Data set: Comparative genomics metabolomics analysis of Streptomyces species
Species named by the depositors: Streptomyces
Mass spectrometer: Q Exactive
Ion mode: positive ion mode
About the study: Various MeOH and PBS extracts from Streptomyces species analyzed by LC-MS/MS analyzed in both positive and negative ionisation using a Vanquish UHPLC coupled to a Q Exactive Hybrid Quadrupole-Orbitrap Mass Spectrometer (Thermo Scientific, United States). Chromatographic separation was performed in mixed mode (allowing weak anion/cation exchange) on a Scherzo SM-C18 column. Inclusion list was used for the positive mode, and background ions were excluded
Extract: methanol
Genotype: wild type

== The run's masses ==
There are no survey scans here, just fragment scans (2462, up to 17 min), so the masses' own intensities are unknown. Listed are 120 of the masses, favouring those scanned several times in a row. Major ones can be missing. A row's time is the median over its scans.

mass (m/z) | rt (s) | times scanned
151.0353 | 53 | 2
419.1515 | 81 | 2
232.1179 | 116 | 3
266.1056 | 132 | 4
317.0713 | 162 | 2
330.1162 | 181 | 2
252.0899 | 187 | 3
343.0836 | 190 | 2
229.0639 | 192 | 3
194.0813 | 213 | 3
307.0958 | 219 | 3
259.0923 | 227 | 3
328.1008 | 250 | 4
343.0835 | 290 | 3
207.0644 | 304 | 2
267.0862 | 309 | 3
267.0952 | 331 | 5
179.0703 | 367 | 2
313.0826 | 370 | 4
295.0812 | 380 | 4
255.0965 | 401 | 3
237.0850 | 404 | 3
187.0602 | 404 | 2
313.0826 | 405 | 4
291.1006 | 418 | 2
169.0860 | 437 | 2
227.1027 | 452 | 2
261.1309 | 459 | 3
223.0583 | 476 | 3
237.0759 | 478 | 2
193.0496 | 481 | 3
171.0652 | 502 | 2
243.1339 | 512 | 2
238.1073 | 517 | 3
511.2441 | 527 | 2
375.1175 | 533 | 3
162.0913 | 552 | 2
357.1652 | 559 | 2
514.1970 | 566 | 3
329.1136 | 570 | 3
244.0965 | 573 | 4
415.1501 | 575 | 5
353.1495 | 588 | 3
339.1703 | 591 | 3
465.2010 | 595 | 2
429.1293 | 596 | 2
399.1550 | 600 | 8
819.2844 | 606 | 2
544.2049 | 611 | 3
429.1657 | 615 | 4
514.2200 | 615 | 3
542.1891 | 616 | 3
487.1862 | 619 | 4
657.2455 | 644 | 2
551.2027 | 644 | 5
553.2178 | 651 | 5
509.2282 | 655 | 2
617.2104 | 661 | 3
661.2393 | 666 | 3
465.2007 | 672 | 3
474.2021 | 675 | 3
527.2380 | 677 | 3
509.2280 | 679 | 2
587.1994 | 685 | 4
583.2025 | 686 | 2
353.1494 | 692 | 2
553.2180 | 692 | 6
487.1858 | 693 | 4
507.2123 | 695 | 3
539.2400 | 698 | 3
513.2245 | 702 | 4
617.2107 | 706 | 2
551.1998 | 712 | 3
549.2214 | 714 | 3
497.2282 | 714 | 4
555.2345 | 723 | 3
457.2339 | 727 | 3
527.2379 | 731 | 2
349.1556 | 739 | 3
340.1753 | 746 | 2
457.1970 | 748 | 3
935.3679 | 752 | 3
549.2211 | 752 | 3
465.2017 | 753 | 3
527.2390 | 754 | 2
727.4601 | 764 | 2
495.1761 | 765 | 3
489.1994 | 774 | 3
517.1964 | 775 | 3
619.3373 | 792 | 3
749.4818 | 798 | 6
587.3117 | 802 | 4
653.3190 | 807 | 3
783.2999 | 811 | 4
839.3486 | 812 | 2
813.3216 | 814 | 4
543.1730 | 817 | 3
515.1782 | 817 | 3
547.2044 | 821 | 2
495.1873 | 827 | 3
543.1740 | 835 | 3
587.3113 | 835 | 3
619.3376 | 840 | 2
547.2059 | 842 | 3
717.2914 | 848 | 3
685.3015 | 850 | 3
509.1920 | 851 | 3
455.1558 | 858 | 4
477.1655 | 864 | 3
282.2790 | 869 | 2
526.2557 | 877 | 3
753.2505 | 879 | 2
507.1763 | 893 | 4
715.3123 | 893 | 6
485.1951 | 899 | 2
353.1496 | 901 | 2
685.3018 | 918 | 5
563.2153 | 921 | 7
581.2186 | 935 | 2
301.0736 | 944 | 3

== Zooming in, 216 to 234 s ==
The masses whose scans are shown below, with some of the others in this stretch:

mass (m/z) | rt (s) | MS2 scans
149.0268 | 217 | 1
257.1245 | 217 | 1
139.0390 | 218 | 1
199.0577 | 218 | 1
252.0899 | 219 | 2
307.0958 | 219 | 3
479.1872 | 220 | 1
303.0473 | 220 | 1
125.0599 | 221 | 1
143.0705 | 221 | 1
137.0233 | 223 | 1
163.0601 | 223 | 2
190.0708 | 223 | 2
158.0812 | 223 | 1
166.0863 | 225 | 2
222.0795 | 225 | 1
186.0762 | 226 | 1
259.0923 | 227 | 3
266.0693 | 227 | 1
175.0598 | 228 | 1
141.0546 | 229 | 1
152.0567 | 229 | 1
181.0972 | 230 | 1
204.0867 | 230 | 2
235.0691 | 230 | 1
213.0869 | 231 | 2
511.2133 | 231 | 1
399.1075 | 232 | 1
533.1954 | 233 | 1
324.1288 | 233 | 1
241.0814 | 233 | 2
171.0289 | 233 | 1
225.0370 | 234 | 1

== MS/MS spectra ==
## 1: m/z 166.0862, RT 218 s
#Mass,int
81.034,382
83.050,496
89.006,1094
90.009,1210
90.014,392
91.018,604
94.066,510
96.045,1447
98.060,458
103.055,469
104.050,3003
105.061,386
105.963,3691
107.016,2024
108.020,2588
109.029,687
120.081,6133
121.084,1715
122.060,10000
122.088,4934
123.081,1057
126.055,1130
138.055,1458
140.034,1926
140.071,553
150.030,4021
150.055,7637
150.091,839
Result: Ion C9H12NO2+, likely [M+H]+ of C9H11NO2; structure open. (p = 0.90).
Assigned peaks:
  m/z 150.055 C8H8NO2+
  m/z 140.071 C7H10NO2+
  m/z 138.055 C7H8NO2+
  m/z 126.055 C6H8NO2+
  m/z 123.081 C8H11O+
  m/z 122.060 C7H8NO+
  m/z 120.081 C8H10N+
  m/z 109.029 C6H5O2+
  m/z 108.020 C6H4O2+•
  m/z 104.050 C7H6N+
  m/z 103.055 C8H7+
  m/z 98.060 C5H8NO+
  m/z 96.045 C5H6NO+
  m/z 94.066 C6H8N+
  m/z 83.050 C5H7O+

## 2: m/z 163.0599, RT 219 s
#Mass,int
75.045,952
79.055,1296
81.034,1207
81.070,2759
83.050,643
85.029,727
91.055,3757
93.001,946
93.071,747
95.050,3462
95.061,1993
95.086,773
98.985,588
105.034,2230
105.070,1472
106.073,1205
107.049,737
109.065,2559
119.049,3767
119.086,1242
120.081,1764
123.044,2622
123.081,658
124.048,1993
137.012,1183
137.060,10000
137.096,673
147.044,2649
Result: Low-mass fragments fit 109.065 C7H9O+, 105.070 C8H9+, 95.061 C5H7N2+, 95.050 C6H7O+, 91.055 C7H7+, 83.050 C5H7O+.

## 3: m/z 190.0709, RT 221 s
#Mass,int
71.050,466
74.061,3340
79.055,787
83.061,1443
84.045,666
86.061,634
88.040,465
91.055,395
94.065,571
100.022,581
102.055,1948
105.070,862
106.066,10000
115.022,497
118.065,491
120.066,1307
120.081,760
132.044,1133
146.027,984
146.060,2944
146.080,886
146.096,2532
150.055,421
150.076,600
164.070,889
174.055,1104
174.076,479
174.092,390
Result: Ion formula C7H12NO5+; adduct and structure open. This scan alone may not settle the call.

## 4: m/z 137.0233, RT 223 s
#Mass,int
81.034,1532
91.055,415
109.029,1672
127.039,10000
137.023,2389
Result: Ion formula C7H5O3+; adduct and structure open. Much of the strong signal is not assigned to this ion.

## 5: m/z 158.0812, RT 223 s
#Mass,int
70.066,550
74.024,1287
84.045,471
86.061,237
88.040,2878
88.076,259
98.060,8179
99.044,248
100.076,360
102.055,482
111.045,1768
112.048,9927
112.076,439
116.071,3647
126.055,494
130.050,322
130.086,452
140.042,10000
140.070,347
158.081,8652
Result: Ion formula C7H12NO3+; adduct and structure open.

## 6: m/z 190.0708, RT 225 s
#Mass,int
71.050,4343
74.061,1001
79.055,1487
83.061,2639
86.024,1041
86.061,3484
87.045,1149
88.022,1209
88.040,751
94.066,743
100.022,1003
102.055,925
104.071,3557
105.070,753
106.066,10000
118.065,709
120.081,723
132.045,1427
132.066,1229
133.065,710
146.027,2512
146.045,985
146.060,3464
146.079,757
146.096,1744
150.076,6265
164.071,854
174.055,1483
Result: Ion formula C7H12NO5+; adduct and structure open. This scan alone may not settle the call.

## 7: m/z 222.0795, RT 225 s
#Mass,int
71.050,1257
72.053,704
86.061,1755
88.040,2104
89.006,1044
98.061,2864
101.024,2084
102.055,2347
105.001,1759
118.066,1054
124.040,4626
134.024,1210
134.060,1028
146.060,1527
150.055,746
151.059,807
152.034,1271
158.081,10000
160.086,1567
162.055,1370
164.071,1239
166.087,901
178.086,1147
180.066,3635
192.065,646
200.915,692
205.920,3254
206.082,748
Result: Ion formula probably C8H16NO4S+. (p = 0.63). Class: Carboxylic acids and derivatives.
Assigned peaks:
  m/z 158.081 C7H12NO3+
  m/z 150.055 C8H8NO2+
  m/z 134.060 C8H8NO+
  m/z 124.040 C6H6NO2+
  m/z 118.066 C8H8N+
  m/z 105.001 C3H5O2S+
  m/z 102.055 C4H8NO2+
  m/z 101.024 C4H5O3+
  m/z 98.061 C5H8NO+
  m/z 89.006 C3H5OS+
  m/z 88.040 C3H6NO2+
  m/z 86.061 C4H8NO+
  m/z 71.050 C4H7O+

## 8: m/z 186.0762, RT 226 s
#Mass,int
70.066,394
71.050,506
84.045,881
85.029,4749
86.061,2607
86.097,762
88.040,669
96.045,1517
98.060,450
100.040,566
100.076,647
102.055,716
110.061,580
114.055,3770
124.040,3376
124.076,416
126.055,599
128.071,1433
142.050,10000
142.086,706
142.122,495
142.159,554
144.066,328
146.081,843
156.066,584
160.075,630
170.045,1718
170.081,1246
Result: Ion formula C8H12NO4+; adduct and structure open. (p = 0.99).
Assigned peaks:
  m/z 170.045 C7H8NO4+
  m/z 156.066 C7H10NO3+
  m/z 142.086 C7H12NO2+
  m/z 142.050 C6H8NO3+
  m/z 128.071 C6H10NO2+
  m/z 126.055 C6H8NO2+
  m/z 124.076 C7H10NO+
  m/z 124.040 C6H6NO2+
  m/z 114.055 C5H8NO2+
  m/z 110.061 C6H8NO+
  m/z 102.055 C4H8NO2+
  m/z 100.076 C5H10NO+
  m/z 100.040 C4H6NO2+
  m/z 98.060 C5H8NO+
  m/z 96.045 C5H6NO+
  m/z 88.040 C3H6NO2+
  m/z 86.097 C5H12N+
  m/z 86.061 C4H8NO+
  m/z 85.029 C4H5O2+
  m/z 84.045 C4H6NO+
  m/z 71.050 C4H7O+

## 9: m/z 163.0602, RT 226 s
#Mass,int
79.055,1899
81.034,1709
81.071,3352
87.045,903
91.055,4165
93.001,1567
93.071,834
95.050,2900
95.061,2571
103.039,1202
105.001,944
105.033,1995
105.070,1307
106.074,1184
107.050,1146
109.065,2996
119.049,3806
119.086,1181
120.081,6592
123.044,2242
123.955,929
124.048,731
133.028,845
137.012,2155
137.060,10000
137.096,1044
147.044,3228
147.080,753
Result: Precursor loses C2H4O2 to 103.039. Low-mass fragments fit 109.065 C7H9O+, 103.039 C4H7O3+, 95.061 C5H7N2+, 95.050 C6H7O+, 79.055 C6H7+.

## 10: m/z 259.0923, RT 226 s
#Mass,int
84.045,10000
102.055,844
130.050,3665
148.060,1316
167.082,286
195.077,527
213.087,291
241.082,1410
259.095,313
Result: [M+H-H2O]+ of C10H16N2O7; a weak lead is Glu-glu, NC(CCC(=O)O)C(=O)NC(CCC(=O)O)C(=O)O or something close to it. (p = 0.54). Class: Carboxylic acids and derivatives.
Assigned peaks:
  m/z 259.095 C10H15N2O6+ (precursor)
  m/z 241.082 C10H13N2O5+
  m/z 195.077 C9H11N2O3+
  m/z 148.060 C5H10NO4+
  m/z 130.050 C5H8NO3+
  m/z 102.055 C4H8NO2+
  m/z 84.045 C4H6NO+

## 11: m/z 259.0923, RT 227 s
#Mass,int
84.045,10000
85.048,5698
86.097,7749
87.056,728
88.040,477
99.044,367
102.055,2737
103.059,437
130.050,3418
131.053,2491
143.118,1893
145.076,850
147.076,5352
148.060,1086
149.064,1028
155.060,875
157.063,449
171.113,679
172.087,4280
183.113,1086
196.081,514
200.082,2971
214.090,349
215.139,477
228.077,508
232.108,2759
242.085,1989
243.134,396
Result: Ion formula C10H15N2O6+; adduct and structure open. (p = 0.93). Class: Carboxylic acids and derivatives.
Assigned peaks:
  m/z 171.113 C8H15N2O2+
  m/z 148.060 C5H10NO4+
  m/z 147.076 C5H11N2O3+
  m/z 145.076 C9H9N2+
  m/z 143.118 C7H15N2O+
  m/z 130.050 C5H8NO3+
  m/z 102.055 C4H8NO2+
  m/z 88.040 C3H6NO2+
  m/z 87.056 C3H7N2O+
  m/z 86.097 C5H12N+
  m/z 84.045 C4H6NO+

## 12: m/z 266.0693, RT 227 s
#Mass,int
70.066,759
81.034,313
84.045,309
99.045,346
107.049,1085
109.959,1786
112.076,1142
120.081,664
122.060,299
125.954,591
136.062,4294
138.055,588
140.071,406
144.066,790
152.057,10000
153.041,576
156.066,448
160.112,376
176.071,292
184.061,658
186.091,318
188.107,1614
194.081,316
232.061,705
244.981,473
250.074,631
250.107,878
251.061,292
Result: Ion formula C9H16NO6S+; adduct and structure open. This scan alone may not settle the call.

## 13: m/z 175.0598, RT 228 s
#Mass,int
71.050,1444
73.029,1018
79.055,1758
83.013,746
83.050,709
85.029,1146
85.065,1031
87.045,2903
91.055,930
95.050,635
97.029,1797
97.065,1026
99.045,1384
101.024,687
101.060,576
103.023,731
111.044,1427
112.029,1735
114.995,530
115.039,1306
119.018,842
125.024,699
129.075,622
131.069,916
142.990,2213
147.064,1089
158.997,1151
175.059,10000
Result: Precursor loses CO2 to 131.069, C2H4O2 to 115.039, CH2O2 + H2O to 111.044, C2H2O3 to 101.060. Low-mass fragments fit 115.039 C5H7O3+, 111.044 C6H7O2+, 101.060 C5H9O2+, 101.024 C4H5O3+, 99.045 C5H7O2+, 97.065 C6H9O+, 97.029 C5H5O2+, 95.050 C6H7O+, 91.055 C7H7+, 87.045 C4H7O2+, 85.065 C5H9O+, 83.050 C5H7O+.

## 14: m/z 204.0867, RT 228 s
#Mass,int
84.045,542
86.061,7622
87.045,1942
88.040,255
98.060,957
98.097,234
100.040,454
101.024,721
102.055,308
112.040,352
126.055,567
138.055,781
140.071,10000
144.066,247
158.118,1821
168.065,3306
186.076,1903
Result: Ion C8H14NO5+, likely [M+H]+ of C8H13NO5; structure open. (p = 0.98).
Chance of each structure for C8H13NO5 [M+H]+:
  11% 4-(3-carboxypropylamino)-4-oxobutanoic acid, O=C(O)CCCNC(=O)CCC(=O)O (in silico)
  89% none of these
Assigned peaks:
  m/z 186.076 C8H12NO4+
  m/z 168.065 C8H10NO3+
  m/z 140.071 C7H10NO2+
  m/z 138.055 C7H8NO2+
  m/z 126.055 C6H8NO2+
  m/z 101.024 C4H5O3+
  m/z 100.040 C4H6NO2+
  m/z 98.060 C5H8NO+
  m/z 87.045 C4H7O2+
  m/z 86.061 C4H8NO+
  m/z 84.045 C4H6NO+

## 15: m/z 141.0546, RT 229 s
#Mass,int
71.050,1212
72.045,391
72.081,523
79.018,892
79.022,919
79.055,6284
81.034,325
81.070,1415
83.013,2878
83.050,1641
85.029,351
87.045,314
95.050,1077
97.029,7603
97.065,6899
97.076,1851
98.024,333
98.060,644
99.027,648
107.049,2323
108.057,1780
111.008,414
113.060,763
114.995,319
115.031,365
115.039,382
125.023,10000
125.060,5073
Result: Ion formula C7H9O3+; adduct and structure open. (p = 0.98).
Assigned peaks:
  m/z 125.023 C6H5O3+
  m/z 113.060 C6H9O2+
  m/z 111.008 C5H3O3+
  m/z 97.065 C6H9O+
  m/z 97.029 C5H5O2+
  m/z 95.050 C6H7O+
  m/z 83.050 C5H7O+
  m/z 83.013 C4H3O2+
  m/z 79.055 C6H7+
  m/z 79.018 C5H3O+
  m/z 71.050 C4H7O+

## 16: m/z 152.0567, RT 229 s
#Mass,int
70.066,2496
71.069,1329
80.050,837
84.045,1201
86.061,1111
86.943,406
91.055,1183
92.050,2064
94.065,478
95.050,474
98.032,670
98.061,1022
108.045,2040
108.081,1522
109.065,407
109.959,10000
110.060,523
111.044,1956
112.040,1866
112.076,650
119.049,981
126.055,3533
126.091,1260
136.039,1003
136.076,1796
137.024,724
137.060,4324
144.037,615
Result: Ion formula probably C5H6N5O+. This scan alone may not settle the call. Much of the strong signal is not assigned to this ion.

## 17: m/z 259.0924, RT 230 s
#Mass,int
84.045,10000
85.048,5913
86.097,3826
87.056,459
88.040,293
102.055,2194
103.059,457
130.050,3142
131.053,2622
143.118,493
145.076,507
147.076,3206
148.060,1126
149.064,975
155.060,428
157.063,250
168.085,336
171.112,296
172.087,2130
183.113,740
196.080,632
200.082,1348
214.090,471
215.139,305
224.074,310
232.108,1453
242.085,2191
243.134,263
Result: Ion formula C10H15N2O6+; adduct and structure open. (p = 0.93).
Assigned peaks:
  m/z 148.060 C5H10NO4+
  m/z 147.076 C5H11N2O3+
  m/z 145.076 C9H9N2+
  m/z 143.118 C7H15N2O+
  m/z 130.050 C5H8NO3+
  m/z 102.055 C4H8NO2+
  m/z 87.056 C3H7N2O+
  m/z 86.097 C5H12N+
  m/z 84.045 C4H6NO+

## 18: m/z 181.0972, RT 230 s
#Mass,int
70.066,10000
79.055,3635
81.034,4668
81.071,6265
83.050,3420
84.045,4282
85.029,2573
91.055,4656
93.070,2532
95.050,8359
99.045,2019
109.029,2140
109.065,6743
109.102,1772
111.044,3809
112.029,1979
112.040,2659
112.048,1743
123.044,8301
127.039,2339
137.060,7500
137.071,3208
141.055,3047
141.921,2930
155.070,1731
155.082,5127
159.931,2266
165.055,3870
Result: Ion formula probably C9H13N2O2+. (p = 0.79).
Assigned peaks:
  m/z 155.082 C7H11N2O2+
  m/z 137.071 C7H9N2O+
  m/z 137.060 C8H9O2+
  m/z 123.044 C7H7O2+
  m/z 112.040 C5H6NO2+
  m/z 111.044 C6H7O2+
  m/z 109.102 C8H13+
  m/z 109.065 C7H9O+
  m/z 109.029 C6H5O2+
  m/z 99.045 C5H7O2+
  m/z 95.050 C6H7O+
  m/z 93.070 C7H9+
  m/z 91.055 C7H7+
  m/z 85.029 C4H5O2+
  m/z 84.045 C4H6NO+
  m/z 83.050 C5H7O+
  m/z 81.071 C6H9+
  m/z 81.034 C5H5O+
  m/z 79.055 C6H7+
  m/z 70.066 C4H8N+

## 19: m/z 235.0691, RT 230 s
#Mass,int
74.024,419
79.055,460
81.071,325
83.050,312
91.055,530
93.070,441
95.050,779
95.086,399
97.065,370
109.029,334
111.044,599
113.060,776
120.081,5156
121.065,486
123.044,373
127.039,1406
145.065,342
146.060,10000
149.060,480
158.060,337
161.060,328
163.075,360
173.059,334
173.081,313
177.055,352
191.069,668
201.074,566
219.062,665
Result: Ion formula C9H12N2NaO4+; adduct and structure open. (p = 0.92). Class: Carboxylic acids and derivatives. Another ion of the same compound would help confirm this.
Assigned peaks:
  m/z 149.060 C9H9O2+
  m/z 146.060 C9H8NO+
  m/z 127.039 C6H7O3+
  m/z 121.065 C8H9O+
  m/z 120.081 C8H10N+
  m/z 113.060 C6H9O2+
  m/z 111.044 C6H7O2+
  m/z 95.050 C6H7O+
  m/z 93.070 C7H9+
  m/z 91.055 C7H7+
  m/z 79.055 C6H7+
  m/z 74.024 C2H4NO2+

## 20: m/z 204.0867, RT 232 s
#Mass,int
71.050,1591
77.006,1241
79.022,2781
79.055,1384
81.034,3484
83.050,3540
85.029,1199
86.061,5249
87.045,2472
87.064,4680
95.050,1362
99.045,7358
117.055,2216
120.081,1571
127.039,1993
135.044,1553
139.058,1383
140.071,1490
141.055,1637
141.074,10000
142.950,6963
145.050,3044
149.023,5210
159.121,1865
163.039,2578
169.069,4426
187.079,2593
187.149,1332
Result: Ion formula probably C8H14NO5+. Possibly formed in the source.

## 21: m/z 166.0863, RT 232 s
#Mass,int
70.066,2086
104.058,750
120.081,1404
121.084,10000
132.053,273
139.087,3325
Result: Ion C9H12NO2+, likely [M+H]+ of C9H11NO2; structure open. Much of the strong signal is not assigned to this ion.

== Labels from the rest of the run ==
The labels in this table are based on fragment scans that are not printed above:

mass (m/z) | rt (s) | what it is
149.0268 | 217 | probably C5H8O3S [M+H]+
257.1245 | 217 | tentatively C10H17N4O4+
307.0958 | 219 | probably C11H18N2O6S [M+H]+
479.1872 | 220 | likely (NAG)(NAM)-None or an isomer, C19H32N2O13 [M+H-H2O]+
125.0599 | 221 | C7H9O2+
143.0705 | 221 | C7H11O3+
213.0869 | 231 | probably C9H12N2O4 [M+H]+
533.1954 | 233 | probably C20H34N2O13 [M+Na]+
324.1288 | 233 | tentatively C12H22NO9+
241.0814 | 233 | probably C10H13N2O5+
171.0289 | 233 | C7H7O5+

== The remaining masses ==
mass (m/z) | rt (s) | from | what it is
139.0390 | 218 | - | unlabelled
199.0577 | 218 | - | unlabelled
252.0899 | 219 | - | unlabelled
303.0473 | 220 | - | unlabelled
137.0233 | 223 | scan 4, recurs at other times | probably C7H5O3+ (the spectrum may be mixed) (perhaps background, or a peak's tail)
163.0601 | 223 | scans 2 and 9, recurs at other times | unlabelled (perhaps background, or a peak's tail)
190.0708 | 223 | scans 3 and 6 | probably C7H12NO5+
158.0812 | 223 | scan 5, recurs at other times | probably C7H12NO3+ (perhaps background, or a peak's tail)
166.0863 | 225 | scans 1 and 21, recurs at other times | probably C9H11NO2 [M+H]+ (perhaps background, or a peak's tail)
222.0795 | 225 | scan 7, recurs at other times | tentatively C8H16NO4S+ (perhaps background, or a peak's tail)
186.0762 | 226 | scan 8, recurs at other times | C8H12NO4+ (perhaps background, or a peak's tail)
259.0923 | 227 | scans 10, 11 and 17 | tentatively Glu-glu or an isomer, C10H16N2O7 [M+H-H2O]+
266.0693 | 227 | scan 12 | probably C9H16NO6S+
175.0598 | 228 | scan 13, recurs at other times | unlabelled (perhaps background, or a peak's tail)
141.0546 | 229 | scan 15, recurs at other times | C7H9O3+ (perhaps background, or a peak's tail)
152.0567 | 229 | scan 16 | tentatively C5H6N5O+ (the spectrum may be mixed)
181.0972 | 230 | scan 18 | tentatively C9H13N2O2+
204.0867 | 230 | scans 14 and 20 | probably C8H13NO5 [M+H]+
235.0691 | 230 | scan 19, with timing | probably [M+Na]+ of the molecule that gives 213.0869 (C9H12N2O4)
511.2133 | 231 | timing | probably [M+H]+ of the molecule that gives 533.1954 (C20H34N2O13)
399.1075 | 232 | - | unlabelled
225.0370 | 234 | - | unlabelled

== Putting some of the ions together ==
- At 231 s, 2 masses probably come from one molecule, C9H12N2O4: 213.0869 [M+H]+ and 235.0691 [M+Na]+.
- At 233 s, 2 masses probably come from one molecule, C20H34N2O13: 533.1954 [M+Na]+ and 511.2133 [M+H]+.